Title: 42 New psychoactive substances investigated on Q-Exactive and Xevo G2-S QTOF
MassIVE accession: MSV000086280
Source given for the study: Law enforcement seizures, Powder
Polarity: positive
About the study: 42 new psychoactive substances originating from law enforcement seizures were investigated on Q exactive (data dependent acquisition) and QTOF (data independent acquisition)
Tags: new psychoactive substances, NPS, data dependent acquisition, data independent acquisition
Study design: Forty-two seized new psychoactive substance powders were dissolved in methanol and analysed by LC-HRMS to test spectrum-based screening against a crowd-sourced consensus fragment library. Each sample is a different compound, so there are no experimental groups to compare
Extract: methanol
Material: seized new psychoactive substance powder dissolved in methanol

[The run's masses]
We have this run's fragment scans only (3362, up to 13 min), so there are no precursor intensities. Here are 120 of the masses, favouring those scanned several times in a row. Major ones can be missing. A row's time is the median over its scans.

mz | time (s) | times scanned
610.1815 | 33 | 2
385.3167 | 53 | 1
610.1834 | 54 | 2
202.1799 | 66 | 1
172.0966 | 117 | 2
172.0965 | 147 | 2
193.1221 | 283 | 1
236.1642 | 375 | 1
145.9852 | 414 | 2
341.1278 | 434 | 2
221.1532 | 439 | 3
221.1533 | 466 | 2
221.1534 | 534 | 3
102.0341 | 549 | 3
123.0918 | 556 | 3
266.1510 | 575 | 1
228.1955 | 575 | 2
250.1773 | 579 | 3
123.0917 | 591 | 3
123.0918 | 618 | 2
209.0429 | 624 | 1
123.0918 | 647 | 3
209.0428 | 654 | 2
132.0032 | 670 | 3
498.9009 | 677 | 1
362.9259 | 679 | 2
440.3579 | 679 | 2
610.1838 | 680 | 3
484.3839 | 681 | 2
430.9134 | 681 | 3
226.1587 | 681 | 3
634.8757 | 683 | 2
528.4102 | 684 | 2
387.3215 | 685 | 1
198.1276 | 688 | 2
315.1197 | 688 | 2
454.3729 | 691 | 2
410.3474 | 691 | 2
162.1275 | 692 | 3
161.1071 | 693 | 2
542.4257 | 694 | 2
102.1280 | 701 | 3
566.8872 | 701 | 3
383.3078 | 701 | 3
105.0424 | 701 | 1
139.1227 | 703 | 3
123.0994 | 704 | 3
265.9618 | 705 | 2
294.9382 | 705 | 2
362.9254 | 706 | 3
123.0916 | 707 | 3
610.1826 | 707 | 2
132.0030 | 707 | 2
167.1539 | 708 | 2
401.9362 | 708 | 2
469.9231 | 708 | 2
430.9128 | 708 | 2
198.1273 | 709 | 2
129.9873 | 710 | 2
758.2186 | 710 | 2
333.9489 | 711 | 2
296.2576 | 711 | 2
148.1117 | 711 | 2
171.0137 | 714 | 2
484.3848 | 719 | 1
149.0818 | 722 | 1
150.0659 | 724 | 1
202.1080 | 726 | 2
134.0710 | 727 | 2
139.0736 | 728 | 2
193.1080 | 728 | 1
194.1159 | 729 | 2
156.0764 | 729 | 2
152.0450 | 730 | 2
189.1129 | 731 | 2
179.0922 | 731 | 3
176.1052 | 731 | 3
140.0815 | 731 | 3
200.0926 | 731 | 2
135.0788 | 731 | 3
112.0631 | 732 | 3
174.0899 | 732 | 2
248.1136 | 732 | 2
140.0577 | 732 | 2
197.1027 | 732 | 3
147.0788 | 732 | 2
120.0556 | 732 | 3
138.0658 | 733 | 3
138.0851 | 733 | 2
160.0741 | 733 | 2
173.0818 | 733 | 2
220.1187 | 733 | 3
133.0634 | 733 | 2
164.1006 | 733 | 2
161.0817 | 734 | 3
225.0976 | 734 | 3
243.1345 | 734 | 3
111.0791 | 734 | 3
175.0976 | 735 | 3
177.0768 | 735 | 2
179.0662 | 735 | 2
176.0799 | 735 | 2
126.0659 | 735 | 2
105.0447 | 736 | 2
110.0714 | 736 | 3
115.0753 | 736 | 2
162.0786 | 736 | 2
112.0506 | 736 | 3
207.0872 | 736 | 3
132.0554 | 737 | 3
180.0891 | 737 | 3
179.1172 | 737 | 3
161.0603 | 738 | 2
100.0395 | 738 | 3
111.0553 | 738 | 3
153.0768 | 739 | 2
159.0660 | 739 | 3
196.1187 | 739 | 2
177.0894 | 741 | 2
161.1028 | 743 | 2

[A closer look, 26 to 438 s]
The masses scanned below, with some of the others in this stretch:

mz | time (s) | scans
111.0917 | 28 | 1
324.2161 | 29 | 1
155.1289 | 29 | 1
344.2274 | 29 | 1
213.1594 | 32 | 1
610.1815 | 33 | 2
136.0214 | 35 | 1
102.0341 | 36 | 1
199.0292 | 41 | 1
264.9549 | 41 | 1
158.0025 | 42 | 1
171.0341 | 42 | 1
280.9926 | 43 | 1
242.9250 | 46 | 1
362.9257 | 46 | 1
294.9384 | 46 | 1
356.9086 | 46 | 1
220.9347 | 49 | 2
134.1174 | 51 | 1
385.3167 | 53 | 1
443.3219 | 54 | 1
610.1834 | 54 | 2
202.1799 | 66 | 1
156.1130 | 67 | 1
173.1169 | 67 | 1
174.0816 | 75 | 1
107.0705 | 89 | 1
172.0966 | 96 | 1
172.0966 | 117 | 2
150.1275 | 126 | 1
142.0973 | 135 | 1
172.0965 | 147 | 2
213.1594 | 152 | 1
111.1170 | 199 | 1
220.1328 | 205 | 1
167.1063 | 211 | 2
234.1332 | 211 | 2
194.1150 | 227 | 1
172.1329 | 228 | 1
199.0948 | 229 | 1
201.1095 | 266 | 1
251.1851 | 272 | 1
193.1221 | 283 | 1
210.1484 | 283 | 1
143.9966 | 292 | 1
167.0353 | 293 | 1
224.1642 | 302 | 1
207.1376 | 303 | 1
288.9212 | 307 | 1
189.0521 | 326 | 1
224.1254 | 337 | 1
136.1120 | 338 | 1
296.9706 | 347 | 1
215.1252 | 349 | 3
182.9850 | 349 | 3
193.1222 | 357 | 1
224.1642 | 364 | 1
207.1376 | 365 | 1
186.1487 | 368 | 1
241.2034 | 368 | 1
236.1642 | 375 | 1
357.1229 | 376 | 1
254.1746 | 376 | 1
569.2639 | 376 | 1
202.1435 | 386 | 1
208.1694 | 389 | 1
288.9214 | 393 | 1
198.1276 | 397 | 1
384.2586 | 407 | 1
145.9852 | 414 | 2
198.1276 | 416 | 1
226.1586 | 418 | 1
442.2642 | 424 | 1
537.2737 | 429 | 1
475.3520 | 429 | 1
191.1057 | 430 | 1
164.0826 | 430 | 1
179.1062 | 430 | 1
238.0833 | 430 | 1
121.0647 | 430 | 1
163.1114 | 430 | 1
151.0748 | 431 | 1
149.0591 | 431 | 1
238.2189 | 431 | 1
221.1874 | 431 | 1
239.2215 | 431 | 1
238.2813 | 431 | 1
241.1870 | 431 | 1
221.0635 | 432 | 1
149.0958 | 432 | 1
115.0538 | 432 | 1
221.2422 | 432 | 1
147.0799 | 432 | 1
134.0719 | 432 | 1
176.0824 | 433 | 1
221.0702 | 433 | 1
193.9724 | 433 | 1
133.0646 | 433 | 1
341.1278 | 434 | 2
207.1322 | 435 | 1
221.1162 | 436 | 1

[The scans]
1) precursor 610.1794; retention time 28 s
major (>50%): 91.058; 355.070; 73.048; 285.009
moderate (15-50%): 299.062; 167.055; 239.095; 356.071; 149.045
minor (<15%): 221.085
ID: Likely siloxane background ion.

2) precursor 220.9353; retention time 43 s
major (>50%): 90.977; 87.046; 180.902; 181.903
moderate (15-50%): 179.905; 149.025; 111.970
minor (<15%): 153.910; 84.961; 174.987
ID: Likely inorganic or metal-containing ion.

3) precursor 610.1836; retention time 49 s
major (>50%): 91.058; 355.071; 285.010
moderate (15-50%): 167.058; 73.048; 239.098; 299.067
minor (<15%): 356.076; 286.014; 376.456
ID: Likely siloxane background ion.

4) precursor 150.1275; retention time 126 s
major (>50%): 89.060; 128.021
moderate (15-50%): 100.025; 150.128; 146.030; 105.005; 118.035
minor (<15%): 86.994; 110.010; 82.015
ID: Not annotated.

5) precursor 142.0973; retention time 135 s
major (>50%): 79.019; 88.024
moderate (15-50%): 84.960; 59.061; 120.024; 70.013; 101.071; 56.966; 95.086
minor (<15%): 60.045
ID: Ion C6H12N3O+, likely [M+H]+ of C6H11N3O; structure open. Some main peaks are unassigned, so the spectrum may be mixed.

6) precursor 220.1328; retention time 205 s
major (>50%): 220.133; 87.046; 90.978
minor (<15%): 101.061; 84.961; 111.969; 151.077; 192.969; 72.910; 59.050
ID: Composition C13H18NO2+; not identified further. This scan alone may not settle the call.
Peaks: m/z 59.050 C3H7O+; m/z 87.046 C4H7O2+; m/z 101.061 C5H9O2+; m/z 151.077 C9H11O2+ loss of C4H7N; m/z 220.133 C13H18NO2+ (precursor)

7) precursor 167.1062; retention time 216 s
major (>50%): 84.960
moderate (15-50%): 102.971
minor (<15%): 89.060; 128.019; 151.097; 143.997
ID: Best ion formula, uncertain: C10H15O2+. May be an in-source fragment. Some main peaks are unassigned, so the spectrum may be mixed.

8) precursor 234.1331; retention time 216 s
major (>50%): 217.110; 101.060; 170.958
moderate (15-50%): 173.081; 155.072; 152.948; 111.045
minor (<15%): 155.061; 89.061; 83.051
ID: Composition C10H20NO5+; not identified further.

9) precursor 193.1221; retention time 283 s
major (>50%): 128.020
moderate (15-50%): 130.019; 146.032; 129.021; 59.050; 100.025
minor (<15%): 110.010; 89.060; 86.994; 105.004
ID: Best ion formula, uncertain: C12H17O2+. The call may need more than this one scan. Some main peaks are unassigned, so the spectrum may be mixed.

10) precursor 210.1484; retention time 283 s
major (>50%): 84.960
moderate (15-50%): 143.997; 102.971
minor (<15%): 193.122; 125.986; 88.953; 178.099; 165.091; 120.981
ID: Best ion formula, uncertain: C12H20NO2+. Another ion of the same compound would help confirm this. Some main peaks are unassigned, so the spectrum may be mixed.

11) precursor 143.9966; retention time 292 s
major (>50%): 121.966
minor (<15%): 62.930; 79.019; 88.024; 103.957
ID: Likely inorganic or metal-containing ion.

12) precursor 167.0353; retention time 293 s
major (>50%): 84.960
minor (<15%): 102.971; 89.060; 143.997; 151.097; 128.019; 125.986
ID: Likely calcium adduct ion: CaC5H12O2Na+.

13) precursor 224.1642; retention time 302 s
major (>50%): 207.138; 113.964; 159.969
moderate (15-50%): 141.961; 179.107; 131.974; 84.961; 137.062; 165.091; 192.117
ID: Composition C13H22NO2+; not identified further. Some main peaks are unassigned, so the spectrum may be mixed.

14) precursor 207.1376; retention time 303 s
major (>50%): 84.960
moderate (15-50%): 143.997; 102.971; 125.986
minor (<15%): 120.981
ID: Composition C13H19O2+; not identified further. Another ion of the same compound would help confirm this. Some main peaks are unassigned, so the spectrum may be mixed.

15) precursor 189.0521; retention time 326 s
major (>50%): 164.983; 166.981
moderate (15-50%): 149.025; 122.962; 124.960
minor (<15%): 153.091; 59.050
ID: Best ion formula, uncertain: C6H14KO4+. Another ion of the same compound would help confirm this. Some main peaks are unassigned, so the spectrum may be mixed.

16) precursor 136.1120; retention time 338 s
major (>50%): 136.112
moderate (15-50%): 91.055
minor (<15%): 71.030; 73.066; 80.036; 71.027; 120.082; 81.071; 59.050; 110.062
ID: Composition C9H14N+; not identified further.

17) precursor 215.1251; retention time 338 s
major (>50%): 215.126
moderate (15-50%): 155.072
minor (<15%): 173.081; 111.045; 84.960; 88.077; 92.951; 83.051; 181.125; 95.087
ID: No confident match or formula.

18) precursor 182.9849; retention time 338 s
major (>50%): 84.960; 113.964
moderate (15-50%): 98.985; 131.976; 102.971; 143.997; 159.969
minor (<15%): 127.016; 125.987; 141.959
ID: Likely inorganic or metal-containing ion. This scan alone may not settle the call.

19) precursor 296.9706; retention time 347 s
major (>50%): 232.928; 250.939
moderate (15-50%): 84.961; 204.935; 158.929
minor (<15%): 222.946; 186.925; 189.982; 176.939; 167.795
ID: Likely inorganic or metal-containing ion.

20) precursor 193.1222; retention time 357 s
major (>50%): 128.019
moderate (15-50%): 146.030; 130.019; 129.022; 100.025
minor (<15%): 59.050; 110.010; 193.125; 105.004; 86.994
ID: Best ion formula, uncertain: C12H17O2+. The call may need more than this one scan. Some main peaks are unassigned, so the spectrum may be mixed.

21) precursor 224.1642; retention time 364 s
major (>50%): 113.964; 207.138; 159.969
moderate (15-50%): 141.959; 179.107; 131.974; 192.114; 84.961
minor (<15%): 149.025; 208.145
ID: Composition C13H22NO2+; not identified further. Some main peaks are unassigned, so the spectrum may be mixed.

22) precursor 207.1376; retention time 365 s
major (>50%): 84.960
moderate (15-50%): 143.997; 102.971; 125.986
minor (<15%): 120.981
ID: Composition C13H19O2+; not identified further. Another ion of the same compound would help confirm this. Some main peaks are unassigned, so the spectrum may be mixed.

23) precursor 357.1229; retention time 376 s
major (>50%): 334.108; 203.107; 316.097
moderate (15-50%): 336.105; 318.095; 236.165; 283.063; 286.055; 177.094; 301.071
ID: Likely metal adduct ion.

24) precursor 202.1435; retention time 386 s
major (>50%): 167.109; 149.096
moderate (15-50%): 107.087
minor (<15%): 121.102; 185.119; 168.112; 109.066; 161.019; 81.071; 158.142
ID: Precursor loses NH3 to 185.119. Small ions: 81.071 C6H9+.

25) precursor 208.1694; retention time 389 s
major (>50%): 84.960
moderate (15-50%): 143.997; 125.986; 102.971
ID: Best ion formula, uncertain: C13H22NO+. Another ion of the same compound would help confirm this. Some main peaks are unassigned, so the spectrum may be mixed.

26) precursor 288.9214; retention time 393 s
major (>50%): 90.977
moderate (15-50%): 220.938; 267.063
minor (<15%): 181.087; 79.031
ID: Likely inorganic or metal-containing ion. This scan alone may not settle the call.

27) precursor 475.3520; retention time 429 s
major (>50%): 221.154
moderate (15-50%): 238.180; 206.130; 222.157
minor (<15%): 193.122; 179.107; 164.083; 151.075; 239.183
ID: Formula candidates: C28H47N2O4+ 0.27.

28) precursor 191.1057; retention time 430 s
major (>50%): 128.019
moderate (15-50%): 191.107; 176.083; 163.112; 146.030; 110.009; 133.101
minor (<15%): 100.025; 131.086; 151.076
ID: Best ion formula, uncertain: C12H15O2+. May be an in-source fragment. Some main peaks are unassigned, so the spectrum may be mixed.

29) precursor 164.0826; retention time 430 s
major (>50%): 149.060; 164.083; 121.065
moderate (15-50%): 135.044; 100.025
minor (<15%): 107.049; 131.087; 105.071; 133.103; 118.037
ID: Formula candidates: C8H10N3O+ 0.30.

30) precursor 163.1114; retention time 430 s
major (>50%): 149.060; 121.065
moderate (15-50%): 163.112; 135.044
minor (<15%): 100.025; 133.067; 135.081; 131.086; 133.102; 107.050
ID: Best ion formula, uncertain: C11H15O+. Another ion of the same compound would help confirm this. Some main peaks are unassigned, so the spectrum may be mixed.

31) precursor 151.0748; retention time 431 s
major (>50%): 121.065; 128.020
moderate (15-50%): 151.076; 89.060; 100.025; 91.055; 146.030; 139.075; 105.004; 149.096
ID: Best ion formula, uncertain: C9H11O2+.

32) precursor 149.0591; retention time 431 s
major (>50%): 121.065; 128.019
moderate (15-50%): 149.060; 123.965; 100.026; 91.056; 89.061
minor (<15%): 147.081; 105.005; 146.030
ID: Composition C9H9O2+; not identified further.

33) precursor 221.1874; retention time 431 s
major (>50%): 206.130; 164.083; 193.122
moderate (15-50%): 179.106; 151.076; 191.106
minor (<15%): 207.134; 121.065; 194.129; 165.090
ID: No annotation.

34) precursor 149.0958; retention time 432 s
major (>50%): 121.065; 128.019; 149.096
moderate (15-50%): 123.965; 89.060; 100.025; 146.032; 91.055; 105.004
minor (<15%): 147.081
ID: Ion C10H13O+, likely [M+H]+ of C10H12O; structure open. Some main peaks are unassigned, so the spectrum may be mixed.

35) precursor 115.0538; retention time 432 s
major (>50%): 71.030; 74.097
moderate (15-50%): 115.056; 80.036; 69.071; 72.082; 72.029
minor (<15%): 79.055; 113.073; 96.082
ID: Best ion formula, uncertain: C9H7+. Another ion of the same compound would help confirm this.

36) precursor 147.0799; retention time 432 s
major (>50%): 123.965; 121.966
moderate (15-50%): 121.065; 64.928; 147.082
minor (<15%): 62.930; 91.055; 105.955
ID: Likely inorganic or metal-containing ion.

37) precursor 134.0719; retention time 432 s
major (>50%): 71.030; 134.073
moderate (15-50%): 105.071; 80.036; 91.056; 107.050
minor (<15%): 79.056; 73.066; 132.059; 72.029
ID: Small ions: 105.071 C8H9+, 79.056 C6H7+, 73.066 C4H9O+.

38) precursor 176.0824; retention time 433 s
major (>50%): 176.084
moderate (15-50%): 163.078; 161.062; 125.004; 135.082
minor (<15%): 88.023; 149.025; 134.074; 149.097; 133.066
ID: Unknown.

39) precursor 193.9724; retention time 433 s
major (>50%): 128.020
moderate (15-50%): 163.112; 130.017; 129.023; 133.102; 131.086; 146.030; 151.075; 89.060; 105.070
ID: Not annotated.

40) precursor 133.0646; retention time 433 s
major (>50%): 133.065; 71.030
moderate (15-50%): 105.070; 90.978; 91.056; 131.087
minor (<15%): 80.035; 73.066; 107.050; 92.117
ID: Composition C9H9O+; not identified further.

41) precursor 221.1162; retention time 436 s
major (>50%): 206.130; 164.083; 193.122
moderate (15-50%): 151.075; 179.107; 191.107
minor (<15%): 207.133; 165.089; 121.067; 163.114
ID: Precursor loses CO to 193.122, CH2O to 191.107, C2H2O to 179.107.

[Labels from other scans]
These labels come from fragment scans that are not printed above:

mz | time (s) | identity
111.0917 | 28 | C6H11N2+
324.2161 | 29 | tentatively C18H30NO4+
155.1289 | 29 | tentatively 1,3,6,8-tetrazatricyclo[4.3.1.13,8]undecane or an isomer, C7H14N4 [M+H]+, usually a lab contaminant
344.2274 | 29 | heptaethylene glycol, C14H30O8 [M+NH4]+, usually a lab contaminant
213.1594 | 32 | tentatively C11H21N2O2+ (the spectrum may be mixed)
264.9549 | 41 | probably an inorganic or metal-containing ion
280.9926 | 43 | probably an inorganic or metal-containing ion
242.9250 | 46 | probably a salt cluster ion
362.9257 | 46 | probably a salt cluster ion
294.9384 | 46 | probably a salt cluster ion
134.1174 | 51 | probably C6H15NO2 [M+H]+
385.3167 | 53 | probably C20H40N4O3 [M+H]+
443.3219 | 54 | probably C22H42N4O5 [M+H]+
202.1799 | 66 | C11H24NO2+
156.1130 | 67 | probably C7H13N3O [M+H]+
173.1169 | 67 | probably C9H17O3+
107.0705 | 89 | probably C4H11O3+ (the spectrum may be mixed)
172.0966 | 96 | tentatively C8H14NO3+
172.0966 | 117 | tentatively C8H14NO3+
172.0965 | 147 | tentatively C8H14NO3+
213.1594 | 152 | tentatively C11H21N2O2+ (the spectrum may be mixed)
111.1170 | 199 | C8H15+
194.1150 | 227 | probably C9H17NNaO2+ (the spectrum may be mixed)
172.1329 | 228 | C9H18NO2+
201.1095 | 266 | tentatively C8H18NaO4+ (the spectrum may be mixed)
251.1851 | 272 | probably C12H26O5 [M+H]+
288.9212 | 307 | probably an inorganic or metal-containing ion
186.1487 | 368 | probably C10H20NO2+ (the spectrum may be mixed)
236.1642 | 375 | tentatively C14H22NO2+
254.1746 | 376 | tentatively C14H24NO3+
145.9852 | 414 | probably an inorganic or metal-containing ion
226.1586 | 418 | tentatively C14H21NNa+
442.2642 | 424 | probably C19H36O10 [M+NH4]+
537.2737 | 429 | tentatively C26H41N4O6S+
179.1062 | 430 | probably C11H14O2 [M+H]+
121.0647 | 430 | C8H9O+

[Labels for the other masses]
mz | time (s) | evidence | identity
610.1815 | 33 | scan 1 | probably a siloxane background ion
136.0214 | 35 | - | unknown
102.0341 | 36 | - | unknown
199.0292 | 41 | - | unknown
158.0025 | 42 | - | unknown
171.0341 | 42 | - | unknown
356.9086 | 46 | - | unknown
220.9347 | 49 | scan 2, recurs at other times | probably an inorganic or metal-containing ion (perhaps background, or a peak's tail)
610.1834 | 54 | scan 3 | probably a siloxane background ion
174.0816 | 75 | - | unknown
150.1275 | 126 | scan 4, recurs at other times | unknown (perhaps background, or a peak's tail)
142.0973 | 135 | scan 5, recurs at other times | probably C6H11N3O [M+H]+ (the spectrum may be mixed) (perhaps background, or a peak's tail)
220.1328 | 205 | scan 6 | probably C13H18NO2+
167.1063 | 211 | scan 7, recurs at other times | tentatively C10H15O2+ (the spectrum may be mixed) (perhaps background, or a peak's tail)
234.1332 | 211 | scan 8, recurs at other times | probably C10H20NO5+ (perhaps background, or a peak's tail)
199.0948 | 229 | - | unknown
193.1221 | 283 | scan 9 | tentatively C12H17O2+ (the spectrum may be mixed)
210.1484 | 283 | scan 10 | tentatively C12H20NO2+ (the spectrum may be mixed)
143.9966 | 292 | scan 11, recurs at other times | probably an inorganic or metal-containing ion (perhaps background, or a peak's tail)
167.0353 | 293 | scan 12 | probably a calcium adduct ion
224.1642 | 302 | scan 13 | probably C13H22NO2+ (the spectrum may be mixed)
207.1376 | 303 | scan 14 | probably C13H19O2+ (the spectrum may be mixed)
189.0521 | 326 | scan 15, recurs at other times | tentatively C6H14KO4+ (the spectrum may be mixed) (perhaps background, or a peak's tail)
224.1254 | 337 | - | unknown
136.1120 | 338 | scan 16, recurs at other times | probably C9H14N+ (perhaps background, or a peak's tail)
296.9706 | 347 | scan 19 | probably an inorganic or metal-containing ion
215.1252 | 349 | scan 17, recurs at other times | unknown (perhaps background, or a peak's tail)
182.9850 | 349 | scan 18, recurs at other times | probably an inorganic or metal-containing ion (perhaps background, or a peak's tail)
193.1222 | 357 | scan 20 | tentatively C12H17O2+ (the spectrum may be mixed)
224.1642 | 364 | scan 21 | probably C13H22NO2+ (the spectrum may be mixed)
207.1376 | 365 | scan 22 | probably C13H19O2+ (the spectrum may be mixed)
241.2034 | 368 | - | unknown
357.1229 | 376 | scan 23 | probably a metal adduct ion
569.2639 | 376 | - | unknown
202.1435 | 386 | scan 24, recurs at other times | unknown (perhaps background, or a peak's tail)
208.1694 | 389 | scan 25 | tentatively C13H22NO+ (the spectrum may be mixed)
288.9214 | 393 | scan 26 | probably an inorganic or metal-containing ion
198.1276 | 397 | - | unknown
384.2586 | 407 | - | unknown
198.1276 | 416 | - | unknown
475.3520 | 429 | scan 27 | unknown
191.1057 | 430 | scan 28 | tentatively C12H15O2+ (the spectrum may be mixed)
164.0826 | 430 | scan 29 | unknown
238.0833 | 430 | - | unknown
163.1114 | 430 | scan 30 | tentatively C11H15O+ (the spectrum may be mixed)
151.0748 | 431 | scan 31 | tentatively C9H11O2+
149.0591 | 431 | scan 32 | probably C9H9O2+
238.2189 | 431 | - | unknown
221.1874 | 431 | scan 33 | unknown
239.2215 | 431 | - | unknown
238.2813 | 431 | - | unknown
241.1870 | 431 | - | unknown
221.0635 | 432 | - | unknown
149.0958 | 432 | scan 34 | probably C10H12O [M+H]+ (the spectrum may be mixed)
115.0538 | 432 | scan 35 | tentatively C9H7+
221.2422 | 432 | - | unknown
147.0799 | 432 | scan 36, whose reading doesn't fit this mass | unknown
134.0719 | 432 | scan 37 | unknown
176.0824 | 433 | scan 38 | unknown
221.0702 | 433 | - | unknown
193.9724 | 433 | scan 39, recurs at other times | unknown (perhaps background, or a peak's tail)
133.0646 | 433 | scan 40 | probably C9H9O+
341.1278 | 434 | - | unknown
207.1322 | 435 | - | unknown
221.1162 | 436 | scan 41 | unknown